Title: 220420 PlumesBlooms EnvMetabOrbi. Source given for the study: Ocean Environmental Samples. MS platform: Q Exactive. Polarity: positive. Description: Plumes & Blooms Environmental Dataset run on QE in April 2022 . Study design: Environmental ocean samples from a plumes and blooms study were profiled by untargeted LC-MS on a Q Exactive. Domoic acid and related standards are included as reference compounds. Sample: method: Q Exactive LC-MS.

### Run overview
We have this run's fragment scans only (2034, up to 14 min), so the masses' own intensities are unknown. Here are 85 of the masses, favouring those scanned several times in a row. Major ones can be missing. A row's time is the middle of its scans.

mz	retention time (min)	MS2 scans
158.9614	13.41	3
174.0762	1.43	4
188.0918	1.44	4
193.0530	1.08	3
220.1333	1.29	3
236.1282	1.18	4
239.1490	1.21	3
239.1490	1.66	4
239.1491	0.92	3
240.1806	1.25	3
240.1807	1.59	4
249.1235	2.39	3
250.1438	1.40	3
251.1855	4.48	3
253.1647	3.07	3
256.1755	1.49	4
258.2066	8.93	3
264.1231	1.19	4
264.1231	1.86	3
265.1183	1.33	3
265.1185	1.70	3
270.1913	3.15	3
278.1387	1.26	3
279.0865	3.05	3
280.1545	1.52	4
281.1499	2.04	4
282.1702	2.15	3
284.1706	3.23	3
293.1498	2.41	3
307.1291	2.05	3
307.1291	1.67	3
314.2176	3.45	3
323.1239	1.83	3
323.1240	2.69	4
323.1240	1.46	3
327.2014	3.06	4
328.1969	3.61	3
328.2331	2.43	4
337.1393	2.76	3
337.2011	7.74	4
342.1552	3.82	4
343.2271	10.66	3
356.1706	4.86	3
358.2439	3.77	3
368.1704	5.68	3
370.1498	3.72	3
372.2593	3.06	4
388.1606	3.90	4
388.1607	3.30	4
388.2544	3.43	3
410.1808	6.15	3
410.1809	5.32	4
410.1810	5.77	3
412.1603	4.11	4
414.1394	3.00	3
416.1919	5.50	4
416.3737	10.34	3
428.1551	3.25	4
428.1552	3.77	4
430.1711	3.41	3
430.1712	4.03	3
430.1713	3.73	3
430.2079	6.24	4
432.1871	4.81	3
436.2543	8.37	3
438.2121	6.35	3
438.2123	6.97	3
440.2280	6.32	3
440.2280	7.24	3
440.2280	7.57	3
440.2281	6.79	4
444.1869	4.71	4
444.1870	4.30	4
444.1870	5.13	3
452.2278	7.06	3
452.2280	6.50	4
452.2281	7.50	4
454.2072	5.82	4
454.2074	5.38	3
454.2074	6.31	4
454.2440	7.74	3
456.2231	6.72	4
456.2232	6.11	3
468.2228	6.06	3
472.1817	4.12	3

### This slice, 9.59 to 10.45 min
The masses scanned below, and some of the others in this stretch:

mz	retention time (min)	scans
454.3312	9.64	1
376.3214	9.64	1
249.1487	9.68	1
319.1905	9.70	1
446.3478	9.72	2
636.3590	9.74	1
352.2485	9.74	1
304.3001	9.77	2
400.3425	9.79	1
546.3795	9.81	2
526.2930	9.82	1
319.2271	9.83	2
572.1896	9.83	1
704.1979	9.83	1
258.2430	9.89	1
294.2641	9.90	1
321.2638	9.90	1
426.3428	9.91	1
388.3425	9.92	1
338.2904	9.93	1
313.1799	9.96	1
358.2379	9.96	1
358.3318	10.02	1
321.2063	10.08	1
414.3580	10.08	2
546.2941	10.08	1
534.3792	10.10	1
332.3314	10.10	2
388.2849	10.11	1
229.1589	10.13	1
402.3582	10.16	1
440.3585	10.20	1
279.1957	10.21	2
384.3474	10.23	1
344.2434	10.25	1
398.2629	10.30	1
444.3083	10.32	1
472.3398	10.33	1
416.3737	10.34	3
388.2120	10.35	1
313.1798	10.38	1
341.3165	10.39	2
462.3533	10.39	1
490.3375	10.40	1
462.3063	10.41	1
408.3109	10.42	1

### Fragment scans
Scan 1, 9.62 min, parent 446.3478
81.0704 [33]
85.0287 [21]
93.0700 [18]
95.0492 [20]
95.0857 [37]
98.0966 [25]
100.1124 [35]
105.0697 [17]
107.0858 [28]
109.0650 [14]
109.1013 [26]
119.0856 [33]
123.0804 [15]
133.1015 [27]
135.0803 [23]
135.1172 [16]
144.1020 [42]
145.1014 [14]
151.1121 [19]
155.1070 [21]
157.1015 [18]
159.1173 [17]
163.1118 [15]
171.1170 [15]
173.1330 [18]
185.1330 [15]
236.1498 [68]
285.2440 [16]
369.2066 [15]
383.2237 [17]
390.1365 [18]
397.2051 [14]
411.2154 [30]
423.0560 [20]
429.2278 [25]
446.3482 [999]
LDGTS 14:0, C24H47NO6, [M+H]+; lyso-DGTS or lyso-DGTA betaine lipid by its class-specific fragments. Branching and the place of the chain on the backbone are not determined.
Assigned peaks:
- 81.0704 = C6H9+
- 85.0287 = C4H5O2+
- 93.0700 = C7H9+
- 95.0492 = C6H7O+
- 95.0857 = C7H11+
- 98.0966 = C6H12N+
- 100.1124 = C6H14N+
- 105.0697 = C8H9+
- 107.0858 = C8H11+
- 109.0650 = C7H9O+
- 109.1013 = C8H13+
- 119.0856 = C9H11+
- 123.0804 = C8H11O+
- 133.1015 = C10H13+
- 135.0803 = C9H11O+
- 135.1172 = C10H15+
- 144.1020 = C7H14NO2+
- 145.1014 = C11H13+
- 151.1121 = C10H15O+
- 155.1070 = C9H15O2+
- 157.1015 = C12H13+
- 159.1173 = C12H15+
- 163.1118 = C11H15O+
- 171.1170 = C13H15+
- 173.1330 = C13H17+
- 185.1330 = C14H17+
- 236.1498 = C10H22NO5+
- 446.3482 = precursor

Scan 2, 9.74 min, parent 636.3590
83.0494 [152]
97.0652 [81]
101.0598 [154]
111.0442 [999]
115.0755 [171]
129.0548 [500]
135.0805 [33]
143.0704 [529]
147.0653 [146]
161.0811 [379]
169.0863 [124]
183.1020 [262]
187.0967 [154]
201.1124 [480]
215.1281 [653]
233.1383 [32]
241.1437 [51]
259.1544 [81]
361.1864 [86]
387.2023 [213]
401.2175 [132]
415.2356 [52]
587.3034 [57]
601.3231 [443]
Likely formula C30H50O13 ([M+NH4]+, ion C30H54NO13+). (p = 0.99).
Assigned peaks:
- 83.0494 = C5H7O+
- 97.0652 = C6H9O+
- 101.0598 = C5H9O2+
- 111.0442 = C6H7O2+
- 115.0755 = C6H11O2+
- 129.0548 = C6H9O3+
- 143.0704 = C7H11O3+
- 147.0653 = C6H11O4+
- 161.0811 = C7H13O4+
- 169.0863 = C9H13O3+
- 183.1020 = C10H15O3+
- 187.0967 = C9H15O4+
- 201.1124 = C10H17O4+
- 215.1281 = C11H19O4+
- 241.1437 = C13H21O4+
- 259.1544 = C13H23O5+
- 361.1864 = C17H29O8+
- 387.2023 = C19H31O8+
- 401.2175 = C20H33O8+
- 601.3231 = C30H49O12+ (H2O + NH3 lost)

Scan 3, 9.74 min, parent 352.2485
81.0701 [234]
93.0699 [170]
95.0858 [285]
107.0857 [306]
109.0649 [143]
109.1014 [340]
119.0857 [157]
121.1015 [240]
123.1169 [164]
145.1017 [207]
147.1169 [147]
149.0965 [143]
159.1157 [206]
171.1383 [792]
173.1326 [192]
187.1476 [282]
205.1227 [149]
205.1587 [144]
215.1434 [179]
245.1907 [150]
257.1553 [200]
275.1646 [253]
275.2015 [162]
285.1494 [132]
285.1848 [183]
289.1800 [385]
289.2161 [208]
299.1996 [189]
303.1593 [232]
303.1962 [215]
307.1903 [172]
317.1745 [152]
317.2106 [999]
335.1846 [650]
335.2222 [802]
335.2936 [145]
Likely formula C20H30O4 ([M+NH4]+, ion C20H34NO4+). (p = 0.96).
Assigned peaks:
- 81.0701 = C6H9+
- 93.0699 = C7H9+
- 95.0858 = C7H11+
- 107.0857 = C8H11+
- 109.0649 = C7H9O+
- 109.1014 = C8H13+
- 119.0857 = C9H11+
- 121.1015 = C9H13+
- 123.1169 = C9H15+
- 145.1017 = C11H13+
- 147.1169 = C11H15+
- 149.0965 = C10H13O+
- 171.1383 = C10H19O2+
- 173.1326 = C13H17+
- 187.1476 = C14H19+
- 205.1227 = C13H17O2+
- 205.1587 = C14H21O+
- 245.1907 = C17H25O+
- 275.1646 = C17H23O3+
- 275.2015 = C18H27O2+ (C2H7NO2 lost)
- 285.1848 = C19H25O2+
- 289.1800 = C18H25O3+
- 289.2161 = C19H29O2+ (CH5NO2 lost)
- 303.1962 = C19H27O3+
- 307.1903 = C18H27O4+ (C2H7N lost)
- 317.2106 = C20H29O3+ (H2O + NH3 lost)
- 335.2222 = C20H31O4+ (NH3 lost)

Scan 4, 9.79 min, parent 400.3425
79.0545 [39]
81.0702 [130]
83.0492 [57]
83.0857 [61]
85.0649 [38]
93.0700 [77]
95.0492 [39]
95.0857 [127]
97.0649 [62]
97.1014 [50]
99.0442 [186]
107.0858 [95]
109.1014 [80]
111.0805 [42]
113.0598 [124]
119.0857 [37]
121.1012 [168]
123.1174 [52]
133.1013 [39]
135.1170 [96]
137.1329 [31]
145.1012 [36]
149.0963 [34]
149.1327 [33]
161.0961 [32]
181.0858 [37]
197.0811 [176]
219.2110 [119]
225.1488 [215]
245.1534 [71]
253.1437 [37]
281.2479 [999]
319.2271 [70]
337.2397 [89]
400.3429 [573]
Composition C23H46NO4+; not identified further. (p = 0.91).
Assigned peaks:
- 81.0702 = C6H9+
- 83.0492 = C5H7O+
- 83.0857 = C6H11+
- 93.0700 = C7H9+
- 95.0857 = C7H11+
- 97.0649 = C6H9O+
- 97.1014 = C7H13+
- 99.0442 = C5H7O2+
- 107.0858 = C8H11+
- 109.1014 = C8H13+
- 111.0805 = C7H11O+
- 113.0598 = C6H9O2+
- 121.1012 = C9H13+
- 123.1174 = C9H15+
- 135.1170 = C10H15+
- 219.2110 = C16H27+
- 281.2479 = C18H33O2+
- 400.3429 = precursor

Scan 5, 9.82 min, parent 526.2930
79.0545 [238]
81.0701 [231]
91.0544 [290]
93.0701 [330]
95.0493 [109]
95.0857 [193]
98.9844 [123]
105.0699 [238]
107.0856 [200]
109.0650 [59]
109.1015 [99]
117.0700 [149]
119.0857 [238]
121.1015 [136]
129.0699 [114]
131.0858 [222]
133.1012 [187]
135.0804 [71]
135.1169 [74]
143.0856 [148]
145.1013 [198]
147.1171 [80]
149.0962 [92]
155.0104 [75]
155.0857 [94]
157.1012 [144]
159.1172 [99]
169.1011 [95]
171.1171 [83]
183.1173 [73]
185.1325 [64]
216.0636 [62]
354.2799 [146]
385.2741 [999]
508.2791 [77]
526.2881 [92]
lysophosphatidylethanolamine; LPE 22:6; C27H44NO7P; [M+H]+. Double-bond position and branching are not determined.
Assigned peaks:
- 79.0545 = C6H7+
- 81.0701 = C6H9+
- 91.0544 = C7H7+
- 93.0701 = C7H9+
- 95.0493 = C6H7O+
- 95.0857 = C7H11+
- 98.9844 = H4O4P+
- 105.0699 = C8H9+
- 107.0856 = C8H11+
- 109.0650 = C7H9O+
- 109.1015 = C8H13+
- 117.0700 = C9H9+
- 119.0857 = C9H11+
- 121.1015 = C9H13+
- 129.0699 = C10H9+
- 131.0858 = C10H11+
- 133.1012 = C10H13+
- 135.0804 = C9H11O+
- 135.1169 = C10H15+
- 143.0856 = C11H11+
- 145.1013 = C11H13+
- 147.1171 = C11H15+
- 149.0962 = C10H13O+
- 155.0104 = C3H8O5P+
- 155.0857 = C12H11+
- 157.1012 = C12H13+
- 159.1172 = C12H15+
- 169.1011 = C13H13+
- 171.1171 = C13H15+
- 183.1173 = C14H15+
- 185.1325 = C14H17+
- 216.0636 = C5H15NO6P+
- 354.2799 = C24H36NO+
- 385.2741 = C25H37O3+
- 526.2881 = precursor

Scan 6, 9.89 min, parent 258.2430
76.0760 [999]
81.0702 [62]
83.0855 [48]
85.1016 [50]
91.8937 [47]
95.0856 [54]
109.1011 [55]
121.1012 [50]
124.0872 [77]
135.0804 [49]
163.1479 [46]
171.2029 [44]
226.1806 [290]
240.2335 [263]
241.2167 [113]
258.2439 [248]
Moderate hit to Lauric isopropanolamide, CCCCCCCCCCCC(=O)NCC(C)O; C15H31NO2 as [M+H]+. The formula is firmer than the structure. Chain isomers are possible. Class: Lipids and lipid-like molecules > Fatty Acyls.
Assigned peaks:
- 76.0760 = C3H10NO+
- 81.0702 = C6H9+
- 83.0855 = C6H11+
- 85.1016 = C6H13+
- 95.0856 = C7H11+
- 109.1011 = C8H13+
- 240.2335 = C15H30NO+ (H2O lost)
- 241.2167 = C15H29O2+ (NH3 lost)
- 258.2439 = precursor

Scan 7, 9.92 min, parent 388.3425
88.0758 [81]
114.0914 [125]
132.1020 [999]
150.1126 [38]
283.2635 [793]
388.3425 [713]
Composition C22H46NO4+; not identified further. (p = 1.00). Likely class: Fatty Acyls.
Assigned peaks:
- 88.0758 = C4H10NO+
- 114.0914 = C6H12NO+
- 132.1020 = C6H14NO2+
- 283.2635 = C18H35O2+
- 388.3425 = precursor

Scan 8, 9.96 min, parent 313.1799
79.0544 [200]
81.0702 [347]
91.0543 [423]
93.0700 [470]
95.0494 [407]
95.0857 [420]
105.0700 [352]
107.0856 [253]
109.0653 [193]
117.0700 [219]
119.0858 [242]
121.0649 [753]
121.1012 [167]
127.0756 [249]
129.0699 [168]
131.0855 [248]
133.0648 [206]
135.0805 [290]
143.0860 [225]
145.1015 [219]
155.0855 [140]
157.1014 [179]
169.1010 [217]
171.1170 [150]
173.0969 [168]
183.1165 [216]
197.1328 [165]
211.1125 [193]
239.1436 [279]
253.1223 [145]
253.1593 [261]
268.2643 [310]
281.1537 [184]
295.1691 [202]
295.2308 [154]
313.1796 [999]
Composition C20H25O3+; not identified further. (p = 1.00).
Assigned peaks:
- 79.0544 = C6H7+
- 81.0702 = C6H9+
- 91.0543 = C7H7+
- 93.0700 = C7H9+
- 95.0494 = C6H7O+
- 95.0857 = C7H11+
- 105.0700 = C8H9+
- 107.0856 = C8H11+
- 109.0653 = C7H9O+
- 117.0700 = C9H9+
- 119.0858 = C9H11+
- 121.0649 = C8H9O+
- 121.1012 = C9H13+
- 127.0756 = C7H11O2+
- 129.0699 = C10H9+
- 131.0855 = C10H11+
- 133.0648 = C9H9O+
- 135.0805 = C9H11O+
- 143.0860 = C11H11+
- 145.1015 = C11H13+
- 155.0855 = C12H11+
- 157.1014 = C12H13+
- 169.1010 = C13H13+
- 171.1170 = C13H15+
- 173.0969 = C12H13O+
- 183.1165 = C14H15+
- 197.1328 = C15H17+
- 211.1125 = C15H15O+
- 239.1436 = C17H19O+ (C3H6O2 lost)
- 253.1223 = C17H17O2+ (C3H8O lost)
- 253.1593 = C18H21O+ (C2H4O2 lost)
- 281.1537 = C19H21O2+ (CH4O lost)
- 295.1691 = C20H23O2+ (H2O lost)
- 313.1796 = precursor

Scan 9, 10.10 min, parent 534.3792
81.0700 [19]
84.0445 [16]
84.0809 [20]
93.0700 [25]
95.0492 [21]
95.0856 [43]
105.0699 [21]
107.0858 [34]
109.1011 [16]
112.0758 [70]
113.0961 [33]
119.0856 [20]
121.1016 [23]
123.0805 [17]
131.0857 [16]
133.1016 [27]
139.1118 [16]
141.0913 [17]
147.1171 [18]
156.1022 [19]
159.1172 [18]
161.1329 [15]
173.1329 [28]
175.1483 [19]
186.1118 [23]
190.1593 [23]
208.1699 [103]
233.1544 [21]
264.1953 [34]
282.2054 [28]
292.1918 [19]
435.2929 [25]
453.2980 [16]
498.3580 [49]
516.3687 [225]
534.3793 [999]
Likely formula C31H51NO6 ([M+H]+, ion C31H52NO6+). (p = 0.85).
Assigned peaks:
- 81.0700 = C6H9+
- 84.0445 = C4H6NO+
- 84.0809 = C5H10N+
- 93.0700 = C7H9+
- 95.0492 = C6H7O+
- 95.0856 = C7H11+
- 105.0699 = C8H9+
- 107.0858 = C8H11+
- 109.1011 = C8H13+
- 112.0758 = C6H10NO+
- 113.0961 = C7H13O+
- 119.0856 = C9H11+
- 121.1016 = C9H13+
- 123.0805 = C8H11O+
- 131.0857 = C10H11+
- 133.1016 = C10H13+
- 139.1118 = C9H15O+
- 141.0913 = C8H13O2+
- 147.1171 = C11H15+
- 156.1022 = C8H14NO2+
- 159.1172 = C12H15+
- 161.1329 = C12H17+
- 173.1329 = C13H17+
- 175.1483 = C13H19+
- 186.1118 = C9H16NO3+
- 190.1593 = C13H20N+
- 208.1699 = C13H22NO+
- 233.1544 = C15H21O2+
- 264.1953 = C16H26NO2+
- 292.1918 = C17H26NO3+
- 498.3580 = C31H48NO4+ (2 H2O lost)
- 516.3687 = C31H50NO5+ (H2O lost)
- 534.3793 = precursor

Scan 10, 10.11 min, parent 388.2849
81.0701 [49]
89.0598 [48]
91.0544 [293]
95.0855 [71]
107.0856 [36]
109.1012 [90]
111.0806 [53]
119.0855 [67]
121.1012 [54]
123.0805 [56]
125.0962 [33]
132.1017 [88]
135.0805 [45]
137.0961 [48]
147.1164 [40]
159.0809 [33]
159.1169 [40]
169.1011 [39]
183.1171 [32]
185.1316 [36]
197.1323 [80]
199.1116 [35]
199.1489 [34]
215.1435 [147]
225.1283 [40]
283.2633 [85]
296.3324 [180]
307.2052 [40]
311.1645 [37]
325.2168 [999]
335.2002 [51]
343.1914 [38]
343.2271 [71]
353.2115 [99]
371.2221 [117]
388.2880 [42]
Ion formula probably C24H38NO3+. (p = 0.81).
Assigned peaks:
- 81.0701 = C6H9+
- 91.0544 = C7H7+
- 95.0855 = C7H11+
- 109.1012 = C8H13+
- 111.0806 = C7H11O+
- 119.0855 = C9H11+
- 121.1012 = C9H13+
- 123.0805 = C8H11O+
- 132.1017 = C6H14NO2+
- 135.0805 = C9H11O+
- 137.0961 = C9H13O+
- 147.1164 = C11H15+
- 197.1323 = C15H17+
- 215.1435 = C15H19O+
- 283.2633 = C18H35O2+
- 307.2052 = C22H27O+
- 325.2168 = C22H29O2+
- 343.2271 = C22H31O3+ (C2H7N lost)
- 388.2880 = precursor

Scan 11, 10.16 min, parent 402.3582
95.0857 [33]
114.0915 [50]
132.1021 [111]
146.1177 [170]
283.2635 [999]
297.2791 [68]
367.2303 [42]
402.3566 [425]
Likely formula C23H47NO4 ([M+H]+, ion C23H48NO4+). (p = 0.73).
Assigned peaks:
- 114.0915 = C6H12NO+
- 132.1021 = C6H14NO2+
- 146.1177 = C7H16NO2+
- 283.2635 = C18H35O2+
- 297.2791 = C19H37O2+
- 402.3566 = precursor
Structure candidates, most likely first:
- 8% 12-(oxan-2-yloxy)octadecanoic acid, CCCCCCC(CCCCCCCCCCC(=O)O)OC1CCCCO1 as [M+NH4]+
- 5% CCCCCCCCCCCCCCCC(=O)OCCN(C)CCOCCO as [M+H]+ (in silico)
- 4% 2-hexadecanoyloxyethyl-bis(2-hydroxyethyl)-methylazanium, CCCCCCCCCCCCCCCC(=O)OCC[N+](C)(CCO)CCO as [M]+
- 3% 2-(2-prop-2-enoxyethoxy)ethyl hexadecanoate, C=CCOCCOCCOC(=O)CCCCCCCCCCCCCCC as [M+NH4]+
- 80% other

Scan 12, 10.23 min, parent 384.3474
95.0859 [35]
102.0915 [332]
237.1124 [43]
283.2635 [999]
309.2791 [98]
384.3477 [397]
Ion formula probably C23H46NO3+. (p = 0.85).
Assigned peaks:
- 102.0915 = C5H12NO+
- 283.2635 = C18H35O2+
- 309.2791 = C20H37O2+ (C3H9NO lost)
- 384.3477 = precursor
Structure candidates for C23H45NO3 [M+H]+, most likely first:
- 10% 2-[2-hydroxyethyl(methyl)amino]ethyl (Z)-octadec-9-enoate, CCCCCCCCC=CCCCCCCCC(=O)OCCN(C)CCO
- 3% Serinolamide A, CCCCCCCCCCCCCC=CCCC(=O)N(C)C(CO)COC
- 87% other

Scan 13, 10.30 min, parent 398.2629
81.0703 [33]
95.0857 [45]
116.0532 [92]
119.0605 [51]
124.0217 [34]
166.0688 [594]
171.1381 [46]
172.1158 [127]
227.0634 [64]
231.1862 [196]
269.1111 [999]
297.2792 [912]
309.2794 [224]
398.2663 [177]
Ion formula probably C24H36N3S+. (p = 0.69).
Assigned peaks:
- 95.0857 = C7H11+
- 116.0532 = C5H10NS+
- 119.0605 = C7H7N2+
- 166.0688 = C9H12NS+
- 172.1158 = C9H18NS+
- 227.0634 = C13H11N2S+
- 231.1862 = C15H23N2+
- 269.1111 = C16H17N2S+
- 398.2663 = precursor

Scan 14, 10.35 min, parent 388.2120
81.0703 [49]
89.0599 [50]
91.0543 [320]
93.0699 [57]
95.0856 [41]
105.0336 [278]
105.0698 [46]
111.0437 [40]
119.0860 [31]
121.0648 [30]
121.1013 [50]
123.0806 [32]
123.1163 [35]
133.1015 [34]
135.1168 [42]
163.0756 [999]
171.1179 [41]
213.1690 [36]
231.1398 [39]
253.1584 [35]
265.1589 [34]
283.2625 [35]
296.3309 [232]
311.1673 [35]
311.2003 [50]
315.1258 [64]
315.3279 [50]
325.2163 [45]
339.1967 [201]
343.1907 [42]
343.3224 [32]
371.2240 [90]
Composition C22H30NO5+; not identified further. (p = 0.96).
Assigned peaks:
- 81.0703 = C6H9+
- 91.0543 = C7H7+
- 93.0699 = C7H9+
- 95.0856 = C7H11+
- 105.0336 = C7H5O+
- 105.0698 = C8H9+
- 111.0437 = C6H7O2+
- 121.1013 = C9H13+
- 135.1168 = C10H15+
- 163.0756 = C10H11O2+
- 171.1179 = C13H15+
- 311.2003 = C21H27O2+ (CH3NO3 lost)
- 343.1907 = C21H27O4+ (CH3NO lost)

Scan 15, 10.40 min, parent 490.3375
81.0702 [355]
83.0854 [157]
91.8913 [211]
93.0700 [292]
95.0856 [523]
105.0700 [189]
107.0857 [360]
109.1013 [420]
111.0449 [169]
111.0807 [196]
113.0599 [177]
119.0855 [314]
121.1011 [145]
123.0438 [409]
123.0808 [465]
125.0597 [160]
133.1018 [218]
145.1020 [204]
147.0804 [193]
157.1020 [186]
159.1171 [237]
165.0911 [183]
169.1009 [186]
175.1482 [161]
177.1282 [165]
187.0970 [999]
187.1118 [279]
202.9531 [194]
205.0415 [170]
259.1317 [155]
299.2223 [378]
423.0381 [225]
Composition C25H48NO8+; not identified further. (p = 0.90).
Assigned peaks:
- 81.0702 = C6H9+
- 83.0854 = C6H11+
- 93.0700 = C7H9+
- 95.0856 = C7H11+
- 105.0700 = C8H9+
- 107.0857 = C8H11+
- 109.1013 = C8H13+
- 111.0449 = C6H7O2+
- 111.0807 = C7H11O+
- 113.0599 = C6H9O2+
- 119.0855 = C9H11+
- 121.1011 = C9H13+
- 123.0438 = C7H7O2+
- 123.0808 = C8H11O+
- 125.0597 = C7H9O2+
- 133.1018 = C10H13+
- 145.1020 = C11H13+
- 147.0804 = C10H11O+
- 157.1020 = C12H13+
- 159.1171 = C12H15+
- 165.0911 = C10H13O2+
- 169.1009 = C13H13+
- 175.1482 = C13H19+
- 177.1282 = C12H17O+
- 187.0970 = C9H15O4+
- 187.1118 = C13H15O+
- 299.2223 = C17H31O4+

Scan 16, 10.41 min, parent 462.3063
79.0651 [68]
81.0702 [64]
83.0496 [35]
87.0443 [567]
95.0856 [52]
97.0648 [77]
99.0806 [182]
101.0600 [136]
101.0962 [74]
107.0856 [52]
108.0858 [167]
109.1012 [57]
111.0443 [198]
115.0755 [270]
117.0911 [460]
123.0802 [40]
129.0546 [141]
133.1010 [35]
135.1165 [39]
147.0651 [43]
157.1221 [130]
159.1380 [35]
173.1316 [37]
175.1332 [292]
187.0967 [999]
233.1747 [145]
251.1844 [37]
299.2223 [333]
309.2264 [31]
Likely formula C23H40O8 ([M+NH4]+, ion C23H44NO8+). (p = 0.84).
Assigned peaks:
- 81.0702 = C6H9+
- 87.0443 = C4H7O2+
- 95.0856 = C7H11+
- 97.0648 = C6H9O+
- 99.0806 = C6H11O+
- 101.0600 = C5H9O2+
- 101.0962 = C6H13O+
- 107.0856 = C8H11+
- 109.1012 = C8H13+
- 111.0443 = C6H7O2+
- 115.0755 = C6H11O2+
- 117.0911 = C6H13O2+
- 123.0802 = C8H11O+
- 129.0546 = C6H9O3+
- 147.0651 = C6H11O4+
- 157.1221 = C9H17O2+
- 175.1332 = C9H19O3+
- 187.0967 = C9H15O4+
- 233.1747 = C12H25O4+
- 299.2223 = C17H31O4+

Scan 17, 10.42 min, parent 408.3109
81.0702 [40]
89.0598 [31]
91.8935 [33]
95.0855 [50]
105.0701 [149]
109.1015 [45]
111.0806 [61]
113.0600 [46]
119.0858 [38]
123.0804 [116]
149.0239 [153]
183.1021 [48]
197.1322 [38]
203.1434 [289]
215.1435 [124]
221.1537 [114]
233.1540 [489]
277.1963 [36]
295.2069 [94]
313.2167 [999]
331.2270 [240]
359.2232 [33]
Composition C24H42NO4+; not identified further. (p = 0.99).
Assigned peaks:
- 95.0855 = C7H11+
- 105.0701 = C8H9+
- 109.1015 = C8H13+
- 111.0806 = C7H11O+
- 113.0600 = C6H9O2+
- 123.0804 = C8H11O+
- 149.0239 = C8H5O3+
- 183.1021 = C10H15O3+
- 203.1434 = C14H19O+
- 215.1435 = C15H19O+
- 221.1537 = C14H21O2+
- 233.1540 = C15H21O2+
- 295.2069 = C21H27O+
- 313.2167 = C21H29O2+
- 331.2270 = C21H31O3+

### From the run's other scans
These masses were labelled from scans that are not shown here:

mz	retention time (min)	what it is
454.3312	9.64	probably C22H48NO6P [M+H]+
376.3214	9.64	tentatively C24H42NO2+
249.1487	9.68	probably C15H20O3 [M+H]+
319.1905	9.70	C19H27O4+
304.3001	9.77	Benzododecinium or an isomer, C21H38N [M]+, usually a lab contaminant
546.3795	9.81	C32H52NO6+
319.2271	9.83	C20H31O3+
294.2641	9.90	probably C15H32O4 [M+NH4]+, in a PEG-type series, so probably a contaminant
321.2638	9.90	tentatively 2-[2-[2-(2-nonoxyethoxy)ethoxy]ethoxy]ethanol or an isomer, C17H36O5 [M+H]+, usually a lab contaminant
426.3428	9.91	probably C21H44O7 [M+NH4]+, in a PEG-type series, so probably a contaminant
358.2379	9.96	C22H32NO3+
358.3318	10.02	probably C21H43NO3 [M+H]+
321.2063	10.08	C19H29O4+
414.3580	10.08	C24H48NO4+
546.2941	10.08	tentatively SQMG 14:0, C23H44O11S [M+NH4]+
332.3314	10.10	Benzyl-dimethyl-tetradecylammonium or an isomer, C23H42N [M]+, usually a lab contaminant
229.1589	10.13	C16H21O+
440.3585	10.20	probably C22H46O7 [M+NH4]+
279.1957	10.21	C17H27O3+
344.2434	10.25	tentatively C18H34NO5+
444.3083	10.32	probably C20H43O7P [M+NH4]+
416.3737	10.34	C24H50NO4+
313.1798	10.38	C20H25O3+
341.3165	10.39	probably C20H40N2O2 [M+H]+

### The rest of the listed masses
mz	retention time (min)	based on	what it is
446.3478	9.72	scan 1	LDGTS 14:0, C24H47NO6 [M+H]+
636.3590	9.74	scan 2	probably C30H50O13 [M+NH4]+
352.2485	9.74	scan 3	probably C20H30O4 [M+NH4]+
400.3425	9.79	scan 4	C23H46NO4+
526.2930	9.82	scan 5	LPE 22:6, C27H44NO7P [M+H]+
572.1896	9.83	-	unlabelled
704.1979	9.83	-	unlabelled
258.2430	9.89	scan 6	tentatively Lauric isopropanolamide or an isomer, C15H31NO2 [M+H]+
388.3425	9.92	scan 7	C22H46NO4+
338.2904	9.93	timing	probably [M+NH4]+ of the molecule that gives 321.2638 (C17H36O5), usually a lab contaminant
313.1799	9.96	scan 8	C20H25O3+
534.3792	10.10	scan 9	probably C31H51NO6 [M+H]+
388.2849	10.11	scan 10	tentatively C24H38NO3+
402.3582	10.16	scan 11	probably C23H47NO4 [M+H]+
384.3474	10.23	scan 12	tentatively C23H46NO3+
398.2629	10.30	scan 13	tentatively C24H36N3S+
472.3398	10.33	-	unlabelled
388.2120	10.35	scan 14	C22H30NO5+
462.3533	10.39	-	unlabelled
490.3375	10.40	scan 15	C25H48NO8+
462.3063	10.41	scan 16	probably C23H40O8 [M+NH4]+
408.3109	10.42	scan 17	C24H42NO4+

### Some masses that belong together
- At 9.90 min, 2 masses probably come from one molecule, tentatively 2-[2-[2-(2-nonoxyethoxy)ethoxy]ethoxy]ethanol or an isomer (C17H36O5), usually a lab contaminant: 321.2638 [M+H]+ and 338.2904 [M+NH4]+.